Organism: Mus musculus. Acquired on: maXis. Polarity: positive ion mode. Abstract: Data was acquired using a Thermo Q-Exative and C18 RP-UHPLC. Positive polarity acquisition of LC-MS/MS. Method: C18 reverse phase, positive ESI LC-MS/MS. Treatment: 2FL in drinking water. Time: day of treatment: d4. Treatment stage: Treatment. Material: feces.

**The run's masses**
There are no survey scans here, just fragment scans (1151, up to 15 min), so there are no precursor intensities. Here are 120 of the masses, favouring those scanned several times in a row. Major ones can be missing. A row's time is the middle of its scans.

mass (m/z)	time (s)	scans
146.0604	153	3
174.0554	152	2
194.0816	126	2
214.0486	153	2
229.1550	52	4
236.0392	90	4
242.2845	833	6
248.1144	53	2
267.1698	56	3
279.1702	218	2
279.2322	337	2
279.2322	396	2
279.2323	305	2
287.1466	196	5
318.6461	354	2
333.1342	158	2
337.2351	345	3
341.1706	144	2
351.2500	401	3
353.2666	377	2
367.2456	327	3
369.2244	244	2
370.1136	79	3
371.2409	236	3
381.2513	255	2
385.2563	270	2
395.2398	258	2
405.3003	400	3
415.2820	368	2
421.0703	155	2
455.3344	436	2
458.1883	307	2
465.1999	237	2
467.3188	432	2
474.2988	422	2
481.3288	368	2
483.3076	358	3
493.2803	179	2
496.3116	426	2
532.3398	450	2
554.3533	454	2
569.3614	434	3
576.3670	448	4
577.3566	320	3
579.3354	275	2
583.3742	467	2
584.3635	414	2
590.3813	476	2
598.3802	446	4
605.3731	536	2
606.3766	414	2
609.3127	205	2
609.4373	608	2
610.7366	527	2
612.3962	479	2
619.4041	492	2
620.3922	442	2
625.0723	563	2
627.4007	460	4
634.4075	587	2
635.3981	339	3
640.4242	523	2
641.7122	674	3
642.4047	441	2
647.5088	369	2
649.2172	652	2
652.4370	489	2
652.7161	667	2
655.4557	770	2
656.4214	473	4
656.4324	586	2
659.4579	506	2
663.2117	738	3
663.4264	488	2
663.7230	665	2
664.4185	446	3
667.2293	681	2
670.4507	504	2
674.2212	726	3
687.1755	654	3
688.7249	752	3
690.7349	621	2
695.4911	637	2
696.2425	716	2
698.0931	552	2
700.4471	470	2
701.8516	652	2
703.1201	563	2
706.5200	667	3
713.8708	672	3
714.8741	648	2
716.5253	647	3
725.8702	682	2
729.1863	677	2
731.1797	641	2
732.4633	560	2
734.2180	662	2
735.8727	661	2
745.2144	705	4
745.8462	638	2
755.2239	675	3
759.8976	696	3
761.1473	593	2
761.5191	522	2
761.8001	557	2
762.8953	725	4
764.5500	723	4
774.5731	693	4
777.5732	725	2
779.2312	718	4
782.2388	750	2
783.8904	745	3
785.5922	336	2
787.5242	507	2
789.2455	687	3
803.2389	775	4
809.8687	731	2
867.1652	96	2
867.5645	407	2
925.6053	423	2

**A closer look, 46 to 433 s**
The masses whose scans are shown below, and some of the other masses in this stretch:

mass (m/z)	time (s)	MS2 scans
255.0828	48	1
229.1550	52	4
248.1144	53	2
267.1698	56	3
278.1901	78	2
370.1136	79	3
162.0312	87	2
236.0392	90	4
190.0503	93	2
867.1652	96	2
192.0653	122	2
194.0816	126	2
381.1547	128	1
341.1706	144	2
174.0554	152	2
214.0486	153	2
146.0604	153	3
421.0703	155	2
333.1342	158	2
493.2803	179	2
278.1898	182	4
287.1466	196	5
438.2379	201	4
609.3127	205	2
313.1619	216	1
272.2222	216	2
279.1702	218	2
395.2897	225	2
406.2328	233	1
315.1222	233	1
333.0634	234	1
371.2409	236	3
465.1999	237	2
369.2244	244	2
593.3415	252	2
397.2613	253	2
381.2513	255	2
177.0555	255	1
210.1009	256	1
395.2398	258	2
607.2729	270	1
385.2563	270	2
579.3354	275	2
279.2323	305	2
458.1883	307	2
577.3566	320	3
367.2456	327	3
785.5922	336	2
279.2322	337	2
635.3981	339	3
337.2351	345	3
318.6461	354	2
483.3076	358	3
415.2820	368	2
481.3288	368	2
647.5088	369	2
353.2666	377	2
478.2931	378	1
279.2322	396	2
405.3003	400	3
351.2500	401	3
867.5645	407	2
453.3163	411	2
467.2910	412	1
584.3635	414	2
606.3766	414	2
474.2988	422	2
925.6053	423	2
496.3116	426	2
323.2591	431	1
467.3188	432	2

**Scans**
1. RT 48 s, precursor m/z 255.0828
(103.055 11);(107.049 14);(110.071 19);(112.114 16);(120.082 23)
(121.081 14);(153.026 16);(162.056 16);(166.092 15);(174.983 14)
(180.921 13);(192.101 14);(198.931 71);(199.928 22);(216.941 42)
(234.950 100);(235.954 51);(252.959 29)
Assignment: By mass alone: 103.055 C8H7+.

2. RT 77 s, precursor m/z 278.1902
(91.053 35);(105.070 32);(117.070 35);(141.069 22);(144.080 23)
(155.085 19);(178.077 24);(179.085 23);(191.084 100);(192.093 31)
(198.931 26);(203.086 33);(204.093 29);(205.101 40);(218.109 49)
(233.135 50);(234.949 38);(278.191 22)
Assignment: Ion formula C20H24N+; adduct and structure open. Likely class: Dibenzocycloheptenes.
Fragment ions: 278.191 C20H24N+ precursor; 205.101 C16H13+ loss of C4H11N; 191.084 C15H11+ loss of C5H13N; 179.085 C14H11+ loss of C6H13N; 155.085 C12H11+; 144.080 C10H10N+; 141.069 C11H9+; 117.070 C9H9+; 105.070 C8H9+; 91.053 C7H7+

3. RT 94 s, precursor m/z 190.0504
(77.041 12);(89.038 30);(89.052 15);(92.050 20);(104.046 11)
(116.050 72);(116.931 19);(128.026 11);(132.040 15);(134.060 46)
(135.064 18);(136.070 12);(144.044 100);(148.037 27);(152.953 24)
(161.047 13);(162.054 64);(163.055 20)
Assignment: Ion formula C10H8NO3+; adduct and structure open.
Fragment ions: 162.054 C9H8NO2+ loss of CO; 144.044 C9H6NO+ loss of CH2O2; 134.060 C8H8NO+ loss of C2O2; 116.050 C8H6N+ loss of C2H2O3; 92.050 C6H6N+ loss of C4H2O3; 89.038 C7H5+

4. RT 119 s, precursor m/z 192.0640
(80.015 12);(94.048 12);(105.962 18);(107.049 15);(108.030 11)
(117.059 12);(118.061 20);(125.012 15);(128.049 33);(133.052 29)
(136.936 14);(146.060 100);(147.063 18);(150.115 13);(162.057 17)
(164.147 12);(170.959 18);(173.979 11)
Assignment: Best ion formula, uncertain: C10H10NO3+.

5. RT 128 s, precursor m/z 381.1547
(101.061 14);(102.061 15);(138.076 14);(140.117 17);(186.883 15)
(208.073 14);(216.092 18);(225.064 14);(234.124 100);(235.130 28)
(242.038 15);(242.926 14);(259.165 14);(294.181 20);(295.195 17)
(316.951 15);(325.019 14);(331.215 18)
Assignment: By mass alone: 101.061 C5H9O2+.

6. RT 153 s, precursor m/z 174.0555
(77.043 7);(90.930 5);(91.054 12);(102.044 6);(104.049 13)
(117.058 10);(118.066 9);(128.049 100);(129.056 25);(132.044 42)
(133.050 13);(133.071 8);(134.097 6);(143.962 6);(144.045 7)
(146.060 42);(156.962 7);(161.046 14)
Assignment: Ion formula C10H8NO2+; adduct and structure open. Likely class: Indoles and derivatives.
Fragment ions: 146.060 C9H8NO+ loss of CO; 144.045 C9H6NO+ loss of CH2O; 132.044 C8H6NO+ loss of C2H2O; 128.049 C9H6N+ loss of CH2O2; 118.066 C8H8N+ loss of C2O2; 104.049 C7H6N+ loss of C3H2O2; 91.054 C7H7+ loss of C3HNO2

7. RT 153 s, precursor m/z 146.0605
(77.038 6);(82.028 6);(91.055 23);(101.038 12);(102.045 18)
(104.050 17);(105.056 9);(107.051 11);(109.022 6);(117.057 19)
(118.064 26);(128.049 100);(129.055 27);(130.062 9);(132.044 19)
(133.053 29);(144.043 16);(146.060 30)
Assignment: Ion formula C9H8NO+; adduct and structure open.
Fragment ions: 146.060 C9H8NO+ precursor; 132.044 C8H6NO+ loss of CH2; 128.049 C9H6N+ loss of H2O; 118.064 C8H8N+ loss of CO; 104.050 C7H6N+ loss of C2H2O; 101.038 C8H5+ loss of CH3NO; 91.055 C7H7+ loss of C2HNO; 82.028 C4H4NO+ loss of C5H4; 77.038 C6H5+ loss of C3H3NO

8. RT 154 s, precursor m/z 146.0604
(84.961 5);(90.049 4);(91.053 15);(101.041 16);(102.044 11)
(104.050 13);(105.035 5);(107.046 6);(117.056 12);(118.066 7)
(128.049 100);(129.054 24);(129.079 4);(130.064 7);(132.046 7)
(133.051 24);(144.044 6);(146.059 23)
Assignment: Ion formula C9H8NO+; adduct and structure open. May be an in-source fragment.
Fragment ions: 146.059 C9H8NO+ precursor; 128.049 C9H6N+ loss of H2O; 118.066 C8H8N+ loss of CO; 104.050 C7H6N+ loss of C2H2O; 91.053 C7H7+ loss of C2HNO

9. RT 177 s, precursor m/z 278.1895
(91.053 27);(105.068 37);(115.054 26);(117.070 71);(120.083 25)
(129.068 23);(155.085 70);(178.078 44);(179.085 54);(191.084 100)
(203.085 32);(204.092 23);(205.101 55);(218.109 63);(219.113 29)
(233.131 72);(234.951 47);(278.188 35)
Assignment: Ion formula C20H24N+; adduct and structure open.
Fragment ions: 278.188 C20H24N+ precursor; 233.131 C18H17+ loss of C2H7N; 205.101 C16H13+ loss of C4H11N; 191.084 C15H11+ loss of C5H13N; 179.085 C14H11+ loss of C6H13N; 155.085 C12H11+; 117.070 C9H9+; 115.054 C9H7+; 105.068 C8H9+; 91.053 C7H7+

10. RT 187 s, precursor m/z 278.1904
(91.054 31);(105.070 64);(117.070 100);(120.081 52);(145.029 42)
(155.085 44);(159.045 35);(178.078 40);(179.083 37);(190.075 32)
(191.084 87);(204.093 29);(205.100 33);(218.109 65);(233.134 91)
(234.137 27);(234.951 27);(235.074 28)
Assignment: Ion formula C20H24N+; adduct and structure open.
Fragment ions: 233.134 C18H17+ loss of C2H7N; 205.100 C16H13+ loss of C4H11N; 191.084 C15H11+ loss of C5H13N; 155.085 C12H11+; 120.081 C8H10N+; 117.070 C9H9+; 105.070 C8H9+; 91.054 C7H7+

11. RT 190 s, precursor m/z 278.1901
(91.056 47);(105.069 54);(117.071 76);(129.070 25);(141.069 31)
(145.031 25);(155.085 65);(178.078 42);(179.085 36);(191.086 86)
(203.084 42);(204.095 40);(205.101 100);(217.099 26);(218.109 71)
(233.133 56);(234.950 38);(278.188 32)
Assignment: Ion formula C20H24N+; adduct and structure open. Likely class: Dibenzocycloheptenes.
Fragment ions: 278.188 C20H24N+ precursor; 233.133 C18H17+ loss of C2H7N; 205.101 C16H13+ loss of C4H11N; 191.086 C15H11+ loss of C5H13N; 179.085 C14H11+ loss of C6H13N; 155.085 C12H11+; 141.069 C11H9+; 129.070 C10H9+; 117.071 C9H9+; 105.069 C8H9+; 91.056 C7H7+

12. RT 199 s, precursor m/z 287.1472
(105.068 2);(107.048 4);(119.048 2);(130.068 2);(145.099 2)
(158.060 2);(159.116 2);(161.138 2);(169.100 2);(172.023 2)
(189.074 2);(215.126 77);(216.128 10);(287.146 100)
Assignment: Likely formula C12H24O6 ([M+Na]+, ion C12H24NaO6+). Likely class: Carboxylic acids and derivatives.
Possible structures for C12H24O6 [M+Na]+ (probability): 0.28 3-[2-[2-(2-propoxyethoxy)ethoxy]ethoxy]propanoic acid, CCCOCCOCCOCCOCCC(=O)O; 0.04 CC(O)COC(C)COC(C)COC(C)C(=O)O (in silico); 0.04 CC(C)OCCOCCOCCOCCC(=O)O; 0.64 none of these

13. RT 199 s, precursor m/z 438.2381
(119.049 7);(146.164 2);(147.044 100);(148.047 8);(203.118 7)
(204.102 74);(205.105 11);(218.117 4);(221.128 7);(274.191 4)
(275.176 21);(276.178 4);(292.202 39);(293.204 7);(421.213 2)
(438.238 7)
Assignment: C25H31N3O4, seen as [M+H]+. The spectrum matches Dicoumaroyl Spermidine, O=C(C=Cc1ccc(O)cc1)NCCCCNCCCNC(=O)C=Cc1ccc(O)cc1 (MSI level 2). Compound class: Benzenoids > Benzene and substituted derivatives.
Fragment ions: 438.238 C25H32N3O4+ precursor; 421.213 C25H29N2O4+ loss of NH3; 292.202 C16H26N3O2+; 275.176 C16H23N2O2+; 274.191 C16H24N3O+; 221.128 C12H17N2O2+; 204.102 C12H14NO2+; 203.118 C12H15N2O+; 147.044 C9H7O2+ coumaroyl acylium; 146.164 C7H20N3+; 119.049 C8H7O+

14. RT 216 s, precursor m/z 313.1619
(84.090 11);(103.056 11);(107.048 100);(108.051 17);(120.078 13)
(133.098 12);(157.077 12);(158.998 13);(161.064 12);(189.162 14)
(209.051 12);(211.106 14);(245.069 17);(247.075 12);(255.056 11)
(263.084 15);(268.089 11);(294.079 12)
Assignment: Mass differences fit C6H12O6 to 133.098.

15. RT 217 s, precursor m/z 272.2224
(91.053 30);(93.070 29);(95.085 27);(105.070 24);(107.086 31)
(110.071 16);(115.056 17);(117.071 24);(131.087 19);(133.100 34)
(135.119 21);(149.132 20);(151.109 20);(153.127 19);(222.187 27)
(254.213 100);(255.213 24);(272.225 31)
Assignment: Ion formula C15H30NO3+; adduct and structure open.
Fragment ions: 254.213 C15H28NO2+ loss of H2O; 222.187 C14H24NO+; 153.127 C10H17O+; 149.132 C11H17+; 133.100 C10H13+; 131.087 C10H11+; 107.086 C8H11+; 105.070 C8H9+; 95.085 C7H11+; 93.070 C7H9+; 91.053 C7H7+

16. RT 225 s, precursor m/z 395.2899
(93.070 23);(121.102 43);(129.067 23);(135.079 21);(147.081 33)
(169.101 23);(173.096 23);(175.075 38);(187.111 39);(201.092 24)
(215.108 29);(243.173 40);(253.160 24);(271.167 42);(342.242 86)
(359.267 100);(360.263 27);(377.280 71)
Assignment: Likely formula C22H38N2O4 ([M+H]+, ion C22H39N2O4+).
Fragment ions: 377.280 C22H37N2O3+ loss of H2O; 359.267 C22H35N2O2+ loss of 2 H2O; 342.242 C22H32NO2+ loss of 2 H2O + NH3; 271.167 C13H23N2O4+; 215.108 C14H15O2+; 201.092 C13H13O2+; 187.111 C13H15O+; 175.075 C11H11O2+; 173.096 C12H13O+; 169.101 C13H13+; 147.081 C10H11O+; 135.079 C9H11O+; 129.067 C5H9N2O2+; 121.102 C9H13+; 93.070 C7H9+

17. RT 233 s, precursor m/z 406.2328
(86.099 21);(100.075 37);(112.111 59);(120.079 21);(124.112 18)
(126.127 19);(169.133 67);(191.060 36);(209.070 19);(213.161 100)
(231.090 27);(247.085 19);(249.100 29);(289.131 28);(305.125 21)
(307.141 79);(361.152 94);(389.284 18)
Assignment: Best ion formula, uncertain: C21H32N3O5+. A better scan would help confirm this.
Fragment ions: 213.161 C11H21N2O2+; 209.070 C13H9N2O+; 191.060 C13H7N2+; 169.133 C9H17N2O+; 126.127 C8H16N+; 124.112 C8H14N+; 120.079 C8H10N+; 112.111 C7H14N+; 100.075 C5H10NO+

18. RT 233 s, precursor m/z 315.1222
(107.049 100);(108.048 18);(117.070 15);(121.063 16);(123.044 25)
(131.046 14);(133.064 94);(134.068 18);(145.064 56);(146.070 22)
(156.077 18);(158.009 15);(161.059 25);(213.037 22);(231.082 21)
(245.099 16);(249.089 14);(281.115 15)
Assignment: Likely formula C18H18O5 ([M+H]+, ion C18H19O5+).
Possible structures for C18H18O5 [M+H]+ (probability): 0.05 5-Hydroxyenterolactone, O=C1OCC(Cc2cccc(O)c2)C1Cc1cc(O)cc(O)c1; 0.05 6-Hydroxyenterolactone, O=C1OCC(Cc2cccc(O)c2)C1Cc1cc(O)ccc1O; 0.05 4'-Hydroxyenterolactone, O=C1OCC(Cc2ccc(O)c(O)c2)C1Cc1cccc(O)c1; 0.05 4-Hydroxyenterolactone, O=C1OCC(Cc2cccc(O)c2)C1Cc1ccc(O)c(O)c1; 0.03 7-Hydroxyenterolactone, O=C1OCC(Cc2cccc(O)c2)C1C(O)c1cccc(O)c1; 0.77 none of these
Fragment ions: 249.089 C17H13O2+; 161.059 C10H9O2+; 145.064 C10H9O+; 133.064 C9H9O+; 123.044 C7H7O2+; 121.063 C8H9O+; 117.070 C9H9+; 107.049 C7H7O+

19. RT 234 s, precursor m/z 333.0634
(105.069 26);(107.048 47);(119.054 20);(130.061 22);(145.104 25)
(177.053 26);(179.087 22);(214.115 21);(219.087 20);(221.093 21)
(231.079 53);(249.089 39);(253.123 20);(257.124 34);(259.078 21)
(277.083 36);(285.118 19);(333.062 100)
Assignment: Ion formula C12H14N4NaO4S+; adduct and structure open. Another ion of the same compound would help confirm this.

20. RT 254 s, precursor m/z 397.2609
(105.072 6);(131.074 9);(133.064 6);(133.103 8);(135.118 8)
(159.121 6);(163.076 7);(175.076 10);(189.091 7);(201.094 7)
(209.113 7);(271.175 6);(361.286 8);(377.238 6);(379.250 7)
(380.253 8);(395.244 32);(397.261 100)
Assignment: Mass differences fit H2O to 379.250. By mass alone: 135.118 C10H15+.

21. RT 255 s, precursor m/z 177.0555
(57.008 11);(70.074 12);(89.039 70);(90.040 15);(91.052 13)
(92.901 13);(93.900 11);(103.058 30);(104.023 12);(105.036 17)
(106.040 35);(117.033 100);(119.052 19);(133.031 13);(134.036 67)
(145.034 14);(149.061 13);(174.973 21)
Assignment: Mass differences fit CO to 149.061. Candidate ion formulas, none certain: C10H9O3+ 0.87. Under C10H9O3+: assigned ions: 117.033 C8H5O+, 89.039 C7H5+. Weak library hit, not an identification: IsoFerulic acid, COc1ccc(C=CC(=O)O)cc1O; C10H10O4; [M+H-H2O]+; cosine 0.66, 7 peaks.

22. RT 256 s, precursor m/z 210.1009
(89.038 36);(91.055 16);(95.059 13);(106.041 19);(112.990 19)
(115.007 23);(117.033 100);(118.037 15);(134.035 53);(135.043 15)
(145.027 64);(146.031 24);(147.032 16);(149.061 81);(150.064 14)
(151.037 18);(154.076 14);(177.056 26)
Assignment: By mass alone: 91.055 C7H7+.

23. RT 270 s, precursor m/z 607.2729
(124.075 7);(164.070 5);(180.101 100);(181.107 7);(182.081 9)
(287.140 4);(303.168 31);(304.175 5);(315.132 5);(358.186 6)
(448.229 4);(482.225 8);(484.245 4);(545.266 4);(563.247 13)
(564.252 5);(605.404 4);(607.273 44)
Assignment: Best ion formula, uncertain: C30H40N4NaO8+. Another ion of the same compound would help confirm this.
Fragment ions: 607.273 C30H40N4NaO8+ precursor; 182.081 C9H12NO3+; 180.101 C10H14NO2+; 164.070 C9H10NO2+; 124.075 C7H10NO+

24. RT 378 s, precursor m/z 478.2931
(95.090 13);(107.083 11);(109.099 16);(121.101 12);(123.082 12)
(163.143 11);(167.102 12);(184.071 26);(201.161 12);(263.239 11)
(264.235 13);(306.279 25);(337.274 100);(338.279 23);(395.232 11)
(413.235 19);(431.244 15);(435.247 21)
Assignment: Best ion formula, uncertain: C23H45NO7P+.
Fragment ions: 435.247 C21H40O7P+ loss of C2H5N; 395.232 C22H36O4P+; 337.274 C21H37O3+; 306.279 C20H36NO+; 263.239 C18H31O+; 123.082 C8H11O+; 121.101 C9H13+

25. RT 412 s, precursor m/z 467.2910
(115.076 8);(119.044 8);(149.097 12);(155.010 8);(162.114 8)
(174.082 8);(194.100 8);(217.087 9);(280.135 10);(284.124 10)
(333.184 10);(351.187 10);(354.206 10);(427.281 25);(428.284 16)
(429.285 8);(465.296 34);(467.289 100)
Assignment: By mass alone: 149.097 C10H13O+.

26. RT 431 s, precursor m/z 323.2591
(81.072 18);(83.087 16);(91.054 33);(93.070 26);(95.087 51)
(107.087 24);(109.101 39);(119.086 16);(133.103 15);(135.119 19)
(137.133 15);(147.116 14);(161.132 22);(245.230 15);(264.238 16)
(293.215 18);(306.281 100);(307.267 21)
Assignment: Best ion formula, uncertain: C20H35O3+.
Fragment ions: 161.132 C12H17+; 147.116 C11H15+; 137.133 C10H17+; 119.086 C9H11+; 109.101 C8H13+; 95.087 C7H11+; 93.070 C7H9+; 91.054 C7H7+; 83.087 C6H11+

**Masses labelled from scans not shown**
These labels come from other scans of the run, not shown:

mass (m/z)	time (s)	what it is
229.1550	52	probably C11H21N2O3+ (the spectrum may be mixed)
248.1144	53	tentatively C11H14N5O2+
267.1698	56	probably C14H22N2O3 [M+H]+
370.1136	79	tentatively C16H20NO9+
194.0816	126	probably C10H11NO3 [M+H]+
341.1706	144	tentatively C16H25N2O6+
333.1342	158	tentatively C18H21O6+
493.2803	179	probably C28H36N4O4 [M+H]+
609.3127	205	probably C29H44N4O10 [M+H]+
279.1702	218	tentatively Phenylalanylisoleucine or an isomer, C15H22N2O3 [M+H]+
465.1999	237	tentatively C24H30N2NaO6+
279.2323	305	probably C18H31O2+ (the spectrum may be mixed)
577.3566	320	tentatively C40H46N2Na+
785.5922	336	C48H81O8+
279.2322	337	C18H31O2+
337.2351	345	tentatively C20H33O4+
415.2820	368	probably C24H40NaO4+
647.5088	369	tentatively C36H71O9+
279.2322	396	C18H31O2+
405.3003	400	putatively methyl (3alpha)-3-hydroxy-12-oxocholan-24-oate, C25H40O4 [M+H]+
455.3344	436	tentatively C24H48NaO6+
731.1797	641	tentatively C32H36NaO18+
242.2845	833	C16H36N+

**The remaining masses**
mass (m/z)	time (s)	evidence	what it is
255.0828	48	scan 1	unlabelled
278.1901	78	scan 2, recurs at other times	C20H24N+ (perhaps background, or a peak's tail)
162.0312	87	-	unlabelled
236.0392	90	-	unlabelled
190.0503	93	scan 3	C10H8NO3+
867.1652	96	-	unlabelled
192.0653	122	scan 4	tentatively C10H10NO3+
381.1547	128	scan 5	unlabelled
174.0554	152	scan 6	C10H8NO2+
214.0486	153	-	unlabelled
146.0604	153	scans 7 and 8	C9H8NO+
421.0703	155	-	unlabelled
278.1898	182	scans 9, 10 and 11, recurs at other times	C20H24N+ (perhaps background, or a peak's tail)
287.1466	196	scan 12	probably C12H24O6 [M+Na]+, in a PEG-type series, so probably a contaminant
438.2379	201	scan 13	putatively Dicoumaroyl Spermidine, C25H31N3O4 [M+H]+
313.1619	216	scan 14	unlabelled
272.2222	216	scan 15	C15H30NO3+
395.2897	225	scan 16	probably C22H38N2O4 [M+H]+
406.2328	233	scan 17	tentatively C21H32N3O5+
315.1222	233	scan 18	probably C18H18O5 [M+H]+
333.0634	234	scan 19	probably C12H14N4NaO4S+
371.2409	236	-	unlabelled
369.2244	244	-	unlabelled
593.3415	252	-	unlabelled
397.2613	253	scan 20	unlabelled
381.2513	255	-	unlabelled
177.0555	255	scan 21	unlabelled
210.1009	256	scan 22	unlabelled
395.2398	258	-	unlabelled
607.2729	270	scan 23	tentatively C30H40N4NaO8+
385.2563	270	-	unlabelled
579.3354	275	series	probably an ethoxylated polymer, in a series 44.026 Da apart in neutral mass
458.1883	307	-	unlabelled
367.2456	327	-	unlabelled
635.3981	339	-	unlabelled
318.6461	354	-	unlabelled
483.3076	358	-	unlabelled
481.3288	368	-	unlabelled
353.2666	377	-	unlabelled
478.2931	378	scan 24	tentatively C23H45NO7P+
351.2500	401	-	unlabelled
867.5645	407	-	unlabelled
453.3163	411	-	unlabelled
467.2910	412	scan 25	unlabelled
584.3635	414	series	probably an ethoxylated polymer, in a series 44.026 Da apart in neutral mass
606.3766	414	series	probably an ethoxylated polymer, in a series 44.026 Da apart in neutral mass
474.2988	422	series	probably an ethoxylated polymer, in a series 44.026 Da apart in neutral mass
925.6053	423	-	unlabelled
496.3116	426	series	probably an ethoxylated polymer, in a series 44.026 Da apart in neutral mass
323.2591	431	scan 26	tentatively C20H35O3+
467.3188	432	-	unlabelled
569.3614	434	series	probably an ethoxylated polymer, in a series 44.026 Da apart in neutral mass
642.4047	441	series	probably an ethoxylated polymer, in a series 44.026 Da apart in neutral mass
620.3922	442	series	probably an ethoxylated polymer, in a series 44.026 Da apart in neutral mass
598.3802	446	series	probably an ethoxylated polymer, in a series 44.026 Da apart in neutral mass
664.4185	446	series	probably an ethoxylated polymer, in a series 44.026 Da apart in neutral mass
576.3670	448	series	probably an ethoxylated polymer, in a series 44.026 Da apart in neutral mass
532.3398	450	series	probably an ethoxylated polymer, in a series 44.026 Da apart in neutral mass
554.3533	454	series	probably an ethoxylated polymer, in a series 44.026 Da apart in neutral mass
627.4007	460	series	probably an ethoxylated polymer, in a series 44.026 Da apart in neutral mass
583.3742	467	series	probably an ethoxylated polymer, in a series 44.026 Da apart in neutral mass
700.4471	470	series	probably an ethoxylated polymer, in a series 44.026 Da apart in neutral mass
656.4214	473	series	probably an ethoxylated polymer, in a series 44.026 Da apart in neutral mass
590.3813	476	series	probably an ethoxylated polymer, in a series 44.026 Da apart in neutral mass
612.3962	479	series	probably an ethoxylated polymer, in a series 44.026 Da apart in neutral mass
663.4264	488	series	probably an ethoxylated polymer, in a series 44.026 Da apart in neutral mass
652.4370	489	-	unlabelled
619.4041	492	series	probably an ethoxylated polymer, in a series 44.026 Da apart in neutral mass
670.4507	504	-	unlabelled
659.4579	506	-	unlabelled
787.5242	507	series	probably an ethoxylated polymer, in a series 44.026 Da apart in neutral mass
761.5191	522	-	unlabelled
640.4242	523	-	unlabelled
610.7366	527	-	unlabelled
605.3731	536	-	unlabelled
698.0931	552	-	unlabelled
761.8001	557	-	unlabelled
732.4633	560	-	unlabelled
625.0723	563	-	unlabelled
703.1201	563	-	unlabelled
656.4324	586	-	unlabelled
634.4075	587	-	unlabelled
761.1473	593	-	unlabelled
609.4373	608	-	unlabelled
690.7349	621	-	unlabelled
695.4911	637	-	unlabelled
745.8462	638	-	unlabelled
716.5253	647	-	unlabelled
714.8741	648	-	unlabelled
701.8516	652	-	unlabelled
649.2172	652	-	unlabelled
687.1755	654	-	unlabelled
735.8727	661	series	probably an ethoxylated polymer, in a series 44.026 Da apart in neutral mass
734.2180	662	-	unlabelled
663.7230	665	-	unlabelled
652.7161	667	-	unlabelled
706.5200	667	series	probably an ethoxylated polymer, in a series 44.026 Da apart in neutral mass
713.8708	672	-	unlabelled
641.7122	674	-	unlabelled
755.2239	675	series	probably an ethoxylated polymer, in a series 44.026 Da apart in neutral mass
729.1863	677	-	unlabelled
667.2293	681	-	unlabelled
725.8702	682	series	probably an ethoxylated polymer, in a series 44.026 Da apart in neutral mass
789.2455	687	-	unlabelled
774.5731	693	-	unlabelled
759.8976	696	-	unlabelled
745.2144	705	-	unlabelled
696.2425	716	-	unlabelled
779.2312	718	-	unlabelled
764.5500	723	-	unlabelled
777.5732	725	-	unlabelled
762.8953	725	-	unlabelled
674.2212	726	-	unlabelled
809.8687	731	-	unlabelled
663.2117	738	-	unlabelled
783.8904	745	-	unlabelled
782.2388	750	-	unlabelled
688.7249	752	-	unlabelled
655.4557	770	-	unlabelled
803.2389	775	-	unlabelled